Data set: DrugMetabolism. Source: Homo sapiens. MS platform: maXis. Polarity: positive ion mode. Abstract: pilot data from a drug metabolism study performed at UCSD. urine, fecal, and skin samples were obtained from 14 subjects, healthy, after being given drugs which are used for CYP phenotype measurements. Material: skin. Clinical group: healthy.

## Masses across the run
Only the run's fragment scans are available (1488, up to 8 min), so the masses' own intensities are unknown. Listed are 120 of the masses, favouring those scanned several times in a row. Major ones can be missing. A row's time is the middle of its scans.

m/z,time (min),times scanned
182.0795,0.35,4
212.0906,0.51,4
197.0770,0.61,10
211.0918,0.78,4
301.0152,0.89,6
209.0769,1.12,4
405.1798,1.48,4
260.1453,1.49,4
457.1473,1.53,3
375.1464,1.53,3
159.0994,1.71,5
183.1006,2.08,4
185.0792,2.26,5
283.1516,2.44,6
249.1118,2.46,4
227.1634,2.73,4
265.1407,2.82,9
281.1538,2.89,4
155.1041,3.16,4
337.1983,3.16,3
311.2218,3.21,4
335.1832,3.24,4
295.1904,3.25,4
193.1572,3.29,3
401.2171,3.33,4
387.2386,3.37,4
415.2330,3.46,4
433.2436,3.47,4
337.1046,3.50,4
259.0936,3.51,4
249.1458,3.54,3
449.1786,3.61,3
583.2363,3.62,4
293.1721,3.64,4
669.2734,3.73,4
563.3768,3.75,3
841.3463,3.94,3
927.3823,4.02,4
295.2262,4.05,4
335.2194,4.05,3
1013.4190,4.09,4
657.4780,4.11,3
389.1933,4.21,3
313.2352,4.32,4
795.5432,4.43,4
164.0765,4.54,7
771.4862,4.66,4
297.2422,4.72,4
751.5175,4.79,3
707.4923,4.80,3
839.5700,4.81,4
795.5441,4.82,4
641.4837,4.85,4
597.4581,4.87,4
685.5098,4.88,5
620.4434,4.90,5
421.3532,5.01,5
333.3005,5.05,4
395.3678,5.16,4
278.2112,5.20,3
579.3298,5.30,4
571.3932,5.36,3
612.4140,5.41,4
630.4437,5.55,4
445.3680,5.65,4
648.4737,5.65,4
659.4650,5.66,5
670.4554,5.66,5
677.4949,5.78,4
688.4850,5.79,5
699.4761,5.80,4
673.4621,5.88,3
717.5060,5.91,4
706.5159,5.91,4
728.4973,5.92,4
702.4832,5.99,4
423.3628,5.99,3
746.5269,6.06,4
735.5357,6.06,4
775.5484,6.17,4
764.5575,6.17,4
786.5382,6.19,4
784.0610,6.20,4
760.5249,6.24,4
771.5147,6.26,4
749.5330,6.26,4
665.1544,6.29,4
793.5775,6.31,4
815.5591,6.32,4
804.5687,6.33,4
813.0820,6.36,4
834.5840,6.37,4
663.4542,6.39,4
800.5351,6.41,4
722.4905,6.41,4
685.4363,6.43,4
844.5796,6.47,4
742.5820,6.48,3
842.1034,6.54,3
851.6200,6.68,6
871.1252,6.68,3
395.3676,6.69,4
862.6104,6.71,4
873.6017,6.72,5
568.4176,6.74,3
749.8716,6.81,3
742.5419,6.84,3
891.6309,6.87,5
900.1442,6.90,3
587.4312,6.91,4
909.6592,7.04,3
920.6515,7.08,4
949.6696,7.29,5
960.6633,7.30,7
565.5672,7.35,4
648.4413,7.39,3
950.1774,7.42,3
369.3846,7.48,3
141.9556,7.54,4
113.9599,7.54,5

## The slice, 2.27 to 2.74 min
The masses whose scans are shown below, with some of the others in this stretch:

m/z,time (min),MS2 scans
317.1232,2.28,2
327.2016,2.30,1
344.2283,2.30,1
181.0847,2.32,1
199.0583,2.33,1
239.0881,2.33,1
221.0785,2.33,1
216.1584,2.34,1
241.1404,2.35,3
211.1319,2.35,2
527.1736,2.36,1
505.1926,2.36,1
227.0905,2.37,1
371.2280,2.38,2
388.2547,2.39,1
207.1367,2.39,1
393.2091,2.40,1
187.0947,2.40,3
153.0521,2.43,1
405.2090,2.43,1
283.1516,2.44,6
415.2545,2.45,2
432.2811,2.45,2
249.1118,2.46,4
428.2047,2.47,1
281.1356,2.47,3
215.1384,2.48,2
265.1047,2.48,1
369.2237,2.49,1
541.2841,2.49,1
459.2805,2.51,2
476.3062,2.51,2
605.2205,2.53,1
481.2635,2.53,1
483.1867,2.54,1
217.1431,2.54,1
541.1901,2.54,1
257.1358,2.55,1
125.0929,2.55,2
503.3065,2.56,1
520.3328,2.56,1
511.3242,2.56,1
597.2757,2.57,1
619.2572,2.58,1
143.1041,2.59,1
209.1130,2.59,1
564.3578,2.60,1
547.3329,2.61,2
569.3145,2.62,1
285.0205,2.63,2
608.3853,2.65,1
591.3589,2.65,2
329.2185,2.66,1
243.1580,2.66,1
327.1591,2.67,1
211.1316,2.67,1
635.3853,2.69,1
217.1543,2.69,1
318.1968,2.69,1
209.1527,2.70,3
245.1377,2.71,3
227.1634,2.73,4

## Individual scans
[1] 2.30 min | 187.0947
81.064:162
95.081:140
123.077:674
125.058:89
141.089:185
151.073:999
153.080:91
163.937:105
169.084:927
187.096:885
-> Ion formula C9H15O4+; adduct and structure open. This scan alone may not settle the call.

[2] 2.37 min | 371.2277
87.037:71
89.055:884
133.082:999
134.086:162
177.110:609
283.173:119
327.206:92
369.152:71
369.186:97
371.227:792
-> Ion formula C16H35O9+; adduct and structure open. This scan alone may not settle the call. Some main peaks are unassigned, so the spectrum may be mixed.

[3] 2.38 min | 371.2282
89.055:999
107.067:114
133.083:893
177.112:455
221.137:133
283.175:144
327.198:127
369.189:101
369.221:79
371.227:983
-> Ion formula C16H35O9+; adduct and structure open. This scan alone may not settle the call. Some main peaks are unassigned, so the spectrum may be mixed.

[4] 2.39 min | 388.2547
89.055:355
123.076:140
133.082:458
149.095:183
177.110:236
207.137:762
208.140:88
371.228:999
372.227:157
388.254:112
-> Ion formula probably C16H38NO9+. This ion alone may not settle the call.
Peak assignments:
  388.254: precursor
  371.228: C16H35O9+ loss of NH3
  207.137: C13H19O2+
  177.110: C8H17O4+
  149.095: C10H13O+

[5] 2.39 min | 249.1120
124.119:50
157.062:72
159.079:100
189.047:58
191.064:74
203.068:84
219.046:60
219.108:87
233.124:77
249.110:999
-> Ion formula probably C14H17O4+.

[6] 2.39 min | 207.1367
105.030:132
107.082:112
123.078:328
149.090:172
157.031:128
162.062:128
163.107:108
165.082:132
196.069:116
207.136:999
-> Ion formula C13H19O2+; adduct and structure open. This scan alone may not settle the call.

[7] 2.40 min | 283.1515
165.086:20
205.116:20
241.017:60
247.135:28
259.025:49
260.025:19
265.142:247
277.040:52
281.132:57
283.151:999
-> Ion formula probably C15H23O5+. This scan alone may not settle the call.
Peak assignments:
  283.151: precursor
  265.142: C15H21O4+ loss of H2O
Candidates for C15H22O5 [M+H]+, with the chance of each:
  artemisinin, CC1CCC2C(C)C(=O)OC3OC4(C)CCC1C32OO4 0.11
  11-O-debenzoyltashironin, CC1CCC2(O)C13CC(=O)C1(C)C(O)(OCC21C)C3O 0.05
  C=C1C(O)OC2OC3(C)CCC4C(C)CCC1C24OO3 0.04
  something else 0.80

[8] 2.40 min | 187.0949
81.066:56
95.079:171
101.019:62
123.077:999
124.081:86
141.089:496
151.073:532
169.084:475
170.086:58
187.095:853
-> Ion formula C9H15O4+; adduct and structure open. This scan alone may not settle the call.

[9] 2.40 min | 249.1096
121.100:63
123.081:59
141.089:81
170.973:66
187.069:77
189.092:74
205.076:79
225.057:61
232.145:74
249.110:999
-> Ion formula probably C14H17O4+. This scan alone may not settle the call.

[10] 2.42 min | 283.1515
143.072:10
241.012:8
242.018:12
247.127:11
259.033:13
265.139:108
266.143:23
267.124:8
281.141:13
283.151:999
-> Ion formula probably C15H23O5+. This scan alone may not settle the call.

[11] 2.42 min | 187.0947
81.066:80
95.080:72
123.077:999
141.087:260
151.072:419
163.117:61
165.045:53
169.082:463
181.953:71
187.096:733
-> Ion formula C9H15O4+; adduct and structure open. This scan alone may not settle the call.

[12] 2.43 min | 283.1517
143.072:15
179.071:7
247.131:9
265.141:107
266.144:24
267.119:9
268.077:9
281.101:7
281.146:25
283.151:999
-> Ion formula probably C15H23O5+. This scan alone may not settle the call.
Peak assignments:
  283.151: precursor
  265.141: C15H21O4+ loss of H2O
  247.131: C15H19O3+ loss of 2 H2O
  179.071: C10H11O3+
Candidates for C15H22O5 [M+H]+, with the chance of each:
  artemisinin, CC1CCC2C(C)C(=O)OC3OC4(C)CCC1C32OO4 0.11
  11-O-debenzoyltashironin, CC1CCC2(O)C13CC(=O)C1(C)C(O)(OCC21C)C3O 0.05
  C=C1C(O)OC2OC3(C)CCC4C(C)CCC1C24OO3 0.04
  something else 0.80

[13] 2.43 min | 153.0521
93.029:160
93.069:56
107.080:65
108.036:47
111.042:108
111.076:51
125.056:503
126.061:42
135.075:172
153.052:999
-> Ion formula probably C6H10NaO3+. This scan alone may not settle the call.
Peak assignments:
  153.052: precursor
  125.056: C5H10NaO2+ loss of CO
  111.042: C4H8NaO2+ loss of C2H2O
  93.029: C4H6NaO+ loss of C2H4O2

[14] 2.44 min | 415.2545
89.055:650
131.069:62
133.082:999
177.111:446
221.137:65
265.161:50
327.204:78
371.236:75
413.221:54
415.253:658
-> Ion formula C18H39O10+; adduct and structure open. This scan alone may not settle the call. Some main peaks are unassigned, so the spectrum may be mixed.

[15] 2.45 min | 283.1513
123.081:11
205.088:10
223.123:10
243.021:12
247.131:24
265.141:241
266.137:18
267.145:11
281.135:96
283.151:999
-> Ion formula probably C13H24NaO5+.
Peak assignments:
  283.151: precursor
  265.141: C13H22NaO4+ loss of H2O
  123.081: C8H11O+

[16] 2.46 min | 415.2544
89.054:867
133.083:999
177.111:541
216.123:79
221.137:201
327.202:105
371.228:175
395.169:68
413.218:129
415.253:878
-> Ion formula C18H39O10+; adduct and structure open. This scan alone may not settle the call. Some main peaks are unassigned, so the spectrum may be mixed.

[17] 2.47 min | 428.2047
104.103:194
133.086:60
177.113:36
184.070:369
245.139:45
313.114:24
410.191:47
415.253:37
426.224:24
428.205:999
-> Tentatively the lipid LPC 9:1;O2 (C17H34NO9P, [M+H]+).
Peak assignments:
  428.205: precursor
  410.191: C17H33NO8P+ loss of H2O
  177.113: C8H17O4+
  133.086: C6H13O3+

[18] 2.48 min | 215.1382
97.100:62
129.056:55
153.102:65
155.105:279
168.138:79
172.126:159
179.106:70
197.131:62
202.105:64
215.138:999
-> Ion formula C10H19N2O3+; adduct and structure open. This scan alone may not settle the call.

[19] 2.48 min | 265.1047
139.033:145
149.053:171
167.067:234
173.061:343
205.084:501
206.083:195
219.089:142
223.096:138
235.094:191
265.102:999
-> Precursor loses CH2O to 235.094, C2H4O2 to 205.084. No confident formula. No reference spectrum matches.

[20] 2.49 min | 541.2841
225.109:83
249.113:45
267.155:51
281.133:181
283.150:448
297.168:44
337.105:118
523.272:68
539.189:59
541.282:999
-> Precursor loses H2O to 523.272. Formula candidates: C29H41N4O4S+, score 0.09. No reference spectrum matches.

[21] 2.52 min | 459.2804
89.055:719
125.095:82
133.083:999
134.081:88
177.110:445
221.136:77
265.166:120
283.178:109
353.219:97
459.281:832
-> Ion formula C20H43O11+; adduct and structure open. This scan alone may not settle the call. Some main peaks are unassigned, so the spectrum may be mixed.

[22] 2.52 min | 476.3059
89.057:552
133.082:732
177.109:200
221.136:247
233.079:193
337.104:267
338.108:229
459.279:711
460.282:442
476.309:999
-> Ion formula probably C20H46NO11+. Some main peaks are unassigned, so the spectrum may be mixed.

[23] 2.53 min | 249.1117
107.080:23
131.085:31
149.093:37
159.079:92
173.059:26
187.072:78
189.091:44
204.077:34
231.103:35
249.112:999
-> Ion formula C14H17O4+; adduct and structure open.

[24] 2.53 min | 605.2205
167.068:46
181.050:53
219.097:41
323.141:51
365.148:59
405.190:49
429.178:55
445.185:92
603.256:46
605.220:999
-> Ion formula probably C28H38NaO13+.
Peak assignments:
  605.220: precursor
  429.178: C20H29O10+
  219.097: C11H16NaO3+
  181.050: C9H9O4+
Candidates for C28H38O13 [M+Na]+, with the chance of each:
  COc1cc(C2c3c(cc(OC)c(OC)c3O)CC(CO)C2COC2OC(CO)C(O)C(O)C2O)cc(OC)c1O 0.07
  Lyoniresinol 9'-glucoside, COc1cc(C2c3c(cc(OC)c(O)c3OC)CC(CO)C2COC2OC(CO)C(O)C(O)C2O)cc(OC)c1O 0.05
  Lyoniresinol 9-glucoside, COc1cc(C2c3c(cc(OC)c(O)c3OC)CC(COC3OC(CO)C(O)C(O)C3O)C2CO)cc(OC)c1O 0.03
  something else 0.85

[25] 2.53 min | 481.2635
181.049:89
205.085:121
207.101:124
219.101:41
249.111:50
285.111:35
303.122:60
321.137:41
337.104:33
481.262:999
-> [M+Na]+ of C20H42O11; best candidate, uncertain: decaethylene glycol, OCCOCCOCCOCCOCCOCCOCCOCCOCCOCCO. This ion alone may not settle the call.
Peak assignments:
  219.101: C13H15O3+
  207.101: C12H15O3+
  205.085: C12H13O3+
  181.049: C9H9O4+

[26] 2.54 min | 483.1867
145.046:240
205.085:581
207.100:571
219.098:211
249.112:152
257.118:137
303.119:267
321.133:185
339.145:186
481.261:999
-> Precursor loses C6H10O5 to 321.133. No confident formula. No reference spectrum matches.

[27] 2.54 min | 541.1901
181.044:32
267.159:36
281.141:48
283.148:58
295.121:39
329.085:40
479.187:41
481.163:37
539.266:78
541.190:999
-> Ion formula probably C23H34NaO13+. This ion alone may not settle the call.
Peak assignments:
  541.190: precursor
  481.163: C21H30NaO11+ loss of C2H4O2
  479.187: C22H32NaO10+ loss of CH2O3
  267.159: C15H23O4+
  181.044: C7H10NaO4+

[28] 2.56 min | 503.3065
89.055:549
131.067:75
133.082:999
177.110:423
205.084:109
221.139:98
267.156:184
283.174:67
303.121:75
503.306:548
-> Ion formula C22H47O12+; adduct and structure open. This scan alone may not settle the call. Some main peaks are unassigned, so the spectrum may be mixed.

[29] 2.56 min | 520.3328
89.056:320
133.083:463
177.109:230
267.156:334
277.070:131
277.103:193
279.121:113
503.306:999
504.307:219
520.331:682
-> [M+NH4]+ of C22H46O12, probably undecaethylene glycol, OCCOCCOCCOCCOCCOCCOCCOCCOCCOCCOCCO. Class: Organooxygen compounds.
Peak assignments:
  520.331: precursor
  503.306: C22H47O12+ loss of NH3
  279.121: C15H19O5+
  277.103: C15H17O5+
  267.156: C15H23O4+
Candidates for C22H46O12 [M+NH4]+, with the chance of each:
  undecaethylene glycol, OCCOCCOCCOCCOCCOCCOCCOCCOCCOCCOCCO 0.79
  something else 0.21

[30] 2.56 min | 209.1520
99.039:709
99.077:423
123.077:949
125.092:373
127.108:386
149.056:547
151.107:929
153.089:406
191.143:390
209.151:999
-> Ion formula probably C13H21O2+. This scan alone may not settle the call. Some main peaks are unassigned, so the spectrum may be mixed.

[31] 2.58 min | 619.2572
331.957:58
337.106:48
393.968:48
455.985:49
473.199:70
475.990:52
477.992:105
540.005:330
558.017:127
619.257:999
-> Ion formula probably C26H44NaO15+.

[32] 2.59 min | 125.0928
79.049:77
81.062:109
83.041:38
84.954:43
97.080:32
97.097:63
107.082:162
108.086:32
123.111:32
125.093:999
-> Ion formula probably C6H14NaO+. This scan alone may not settle the call.

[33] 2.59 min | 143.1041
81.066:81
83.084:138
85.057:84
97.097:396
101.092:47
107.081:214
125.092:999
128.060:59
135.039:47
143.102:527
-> Precursor loses H2O to 125.092, C2H4O2 to 83.084. Low-mass fragments fit 83.084 C6H11+. No confident formula. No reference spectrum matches.

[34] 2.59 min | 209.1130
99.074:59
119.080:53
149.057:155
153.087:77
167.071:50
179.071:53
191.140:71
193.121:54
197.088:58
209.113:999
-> Ion formula probably C10H18NaO3+. The call may need more than this one scan.

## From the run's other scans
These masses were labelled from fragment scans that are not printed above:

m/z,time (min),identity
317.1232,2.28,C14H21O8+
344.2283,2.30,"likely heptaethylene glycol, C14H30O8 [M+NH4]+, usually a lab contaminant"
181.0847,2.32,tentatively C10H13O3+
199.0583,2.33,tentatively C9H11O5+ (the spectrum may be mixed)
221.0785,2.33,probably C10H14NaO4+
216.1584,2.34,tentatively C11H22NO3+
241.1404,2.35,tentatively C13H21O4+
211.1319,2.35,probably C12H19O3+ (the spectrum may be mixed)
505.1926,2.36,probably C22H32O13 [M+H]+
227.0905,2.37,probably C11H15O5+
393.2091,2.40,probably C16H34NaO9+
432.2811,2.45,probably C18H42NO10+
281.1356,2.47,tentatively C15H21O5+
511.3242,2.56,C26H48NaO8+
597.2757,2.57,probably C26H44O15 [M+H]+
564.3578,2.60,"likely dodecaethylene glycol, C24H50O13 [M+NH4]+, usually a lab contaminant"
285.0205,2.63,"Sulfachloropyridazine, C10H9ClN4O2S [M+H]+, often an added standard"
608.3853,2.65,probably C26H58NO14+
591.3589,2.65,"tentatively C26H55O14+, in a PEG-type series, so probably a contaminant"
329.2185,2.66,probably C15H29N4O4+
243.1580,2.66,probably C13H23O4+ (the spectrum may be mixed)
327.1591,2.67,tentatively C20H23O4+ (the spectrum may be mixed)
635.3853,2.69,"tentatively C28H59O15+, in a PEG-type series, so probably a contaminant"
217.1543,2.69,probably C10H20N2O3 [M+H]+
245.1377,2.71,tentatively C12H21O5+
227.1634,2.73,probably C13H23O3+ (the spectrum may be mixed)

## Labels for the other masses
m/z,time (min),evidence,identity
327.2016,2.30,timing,"probably [M+H]+ of the molecule that gives 344.2283 (likely heptaethylene glycol), usually a lab contaminant"
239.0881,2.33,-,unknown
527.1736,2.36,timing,probably [M+Na]+ of the molecule that gives 505.1926 (C22H32O13)
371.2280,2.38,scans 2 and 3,"probably C16H35O9+ (the spectrum may be mixed), in a PEG-type series, so probably a contaminant"
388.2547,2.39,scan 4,tentatively C16H38NO9+
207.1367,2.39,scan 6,probably C13H19O2+
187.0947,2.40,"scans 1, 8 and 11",probably C9H15O4+
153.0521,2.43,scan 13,tentatively C6H10NaO3+
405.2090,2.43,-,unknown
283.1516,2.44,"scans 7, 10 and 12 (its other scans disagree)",tentatively C15H23O5+
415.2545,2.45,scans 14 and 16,"probably C18H39O10+ (the spectrum may be mixed), in a PEG-type series, so probably a contaminant"
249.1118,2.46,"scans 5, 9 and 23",tentatively C14H17O4+
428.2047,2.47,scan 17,"tentatively LPC 9:1;O2, C17H34NO9P [M+H]+"
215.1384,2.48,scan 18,probably C10H19N2O3+
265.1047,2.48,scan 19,unknown
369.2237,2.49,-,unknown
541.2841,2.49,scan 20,unknown
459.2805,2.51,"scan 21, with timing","probably [M+H]+ of the molecule that gives 481.2635 (tentatively decaethylene glycol), usually a lab contaminant"
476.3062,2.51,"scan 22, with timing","probably [M+NH4]+ of the molecule that gives 481.2635 (tentatively decaethylene glycol), usually a lab contaminant"
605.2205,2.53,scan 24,tentatively C28H38NaO13+
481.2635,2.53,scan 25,"tentatively decaethylene glycol, C20H42O11 [M+Na]+, usually a lab contaminant"
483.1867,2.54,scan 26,unknown
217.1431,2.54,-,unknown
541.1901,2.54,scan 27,tentatively C23H34NaO13+
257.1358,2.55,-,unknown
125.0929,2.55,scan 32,tentatively C6H14NaO+
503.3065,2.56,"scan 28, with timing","probably [M+H]+ of the molecule that gives 520.3328 (likely undecaethylene glycol), usually a lab contaminant"
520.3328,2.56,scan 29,"likely undecaethylene glycol, C22H46O12 [M+NH4]+, usually a lab contaminant"
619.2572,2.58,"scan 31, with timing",probably [M+Na]+ of the molecule that gives 597.2757 (C26H44O15)
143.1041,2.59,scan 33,unknown
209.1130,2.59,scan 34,tentatively C10H18NaO3+
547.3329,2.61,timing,"probably [M+H]+ of the molecule that gives 564.3578 (likely dodecaethylene glycol), usually a lab contaminant"
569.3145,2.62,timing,"probably [M+Na]+ of the molecule that gives 564.3578 (likely dodecaethylene glycol), usually a lab contaminant"
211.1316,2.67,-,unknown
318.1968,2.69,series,"probably a PEG-type polymer or detergent, one of a series 44.026 Da apart in neutral mass"
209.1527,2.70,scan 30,tentatively C13H21O2+ (the spectrum may be mixed)

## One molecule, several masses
- At 2.30 min, 2 masses probably come from one molecule, likely heptaethylene glycol (C14H30O8), usually a lab contaminant: 344.2283 [M+NH4]+ and 327.2016 [M+H]+.
- At 2.36 min, 2 masses probably come from one molecule, C22H32O13: 505.1926 [M+H]+ and 527.1736 [M+Na]+.
- At 2.53 min, 3 masses probably come from one molecule, tentatively decaethylene glycol (C20H42O11), usually a lab contaminant: 481.2635 [M+Na]+, 459.2805 [M+H]+ and 476.3062 [M+NH4]+.
- At 2.56 min, 2 masses probably come from one molecule, likely undecaethylene glycol (C22H46O12), usually a lab contaminant: 520.3328 [M+NH4]+ and 503.3065 [M+H]+.
- At 2.57 min, 2 masses probably come from one molecule, C26H44O15: 597.2757 [M+H]+ and 619.2572 [M+Na]+.
- At 2.60 min, 3 masses probably come from one molecule, likely dodecaethylene glycol (C24H50O13), usually a lab contaminant: 564.3578 [M+NH4]+, 547.3329 [M+H]+ and 569.3145 [M+Na]+.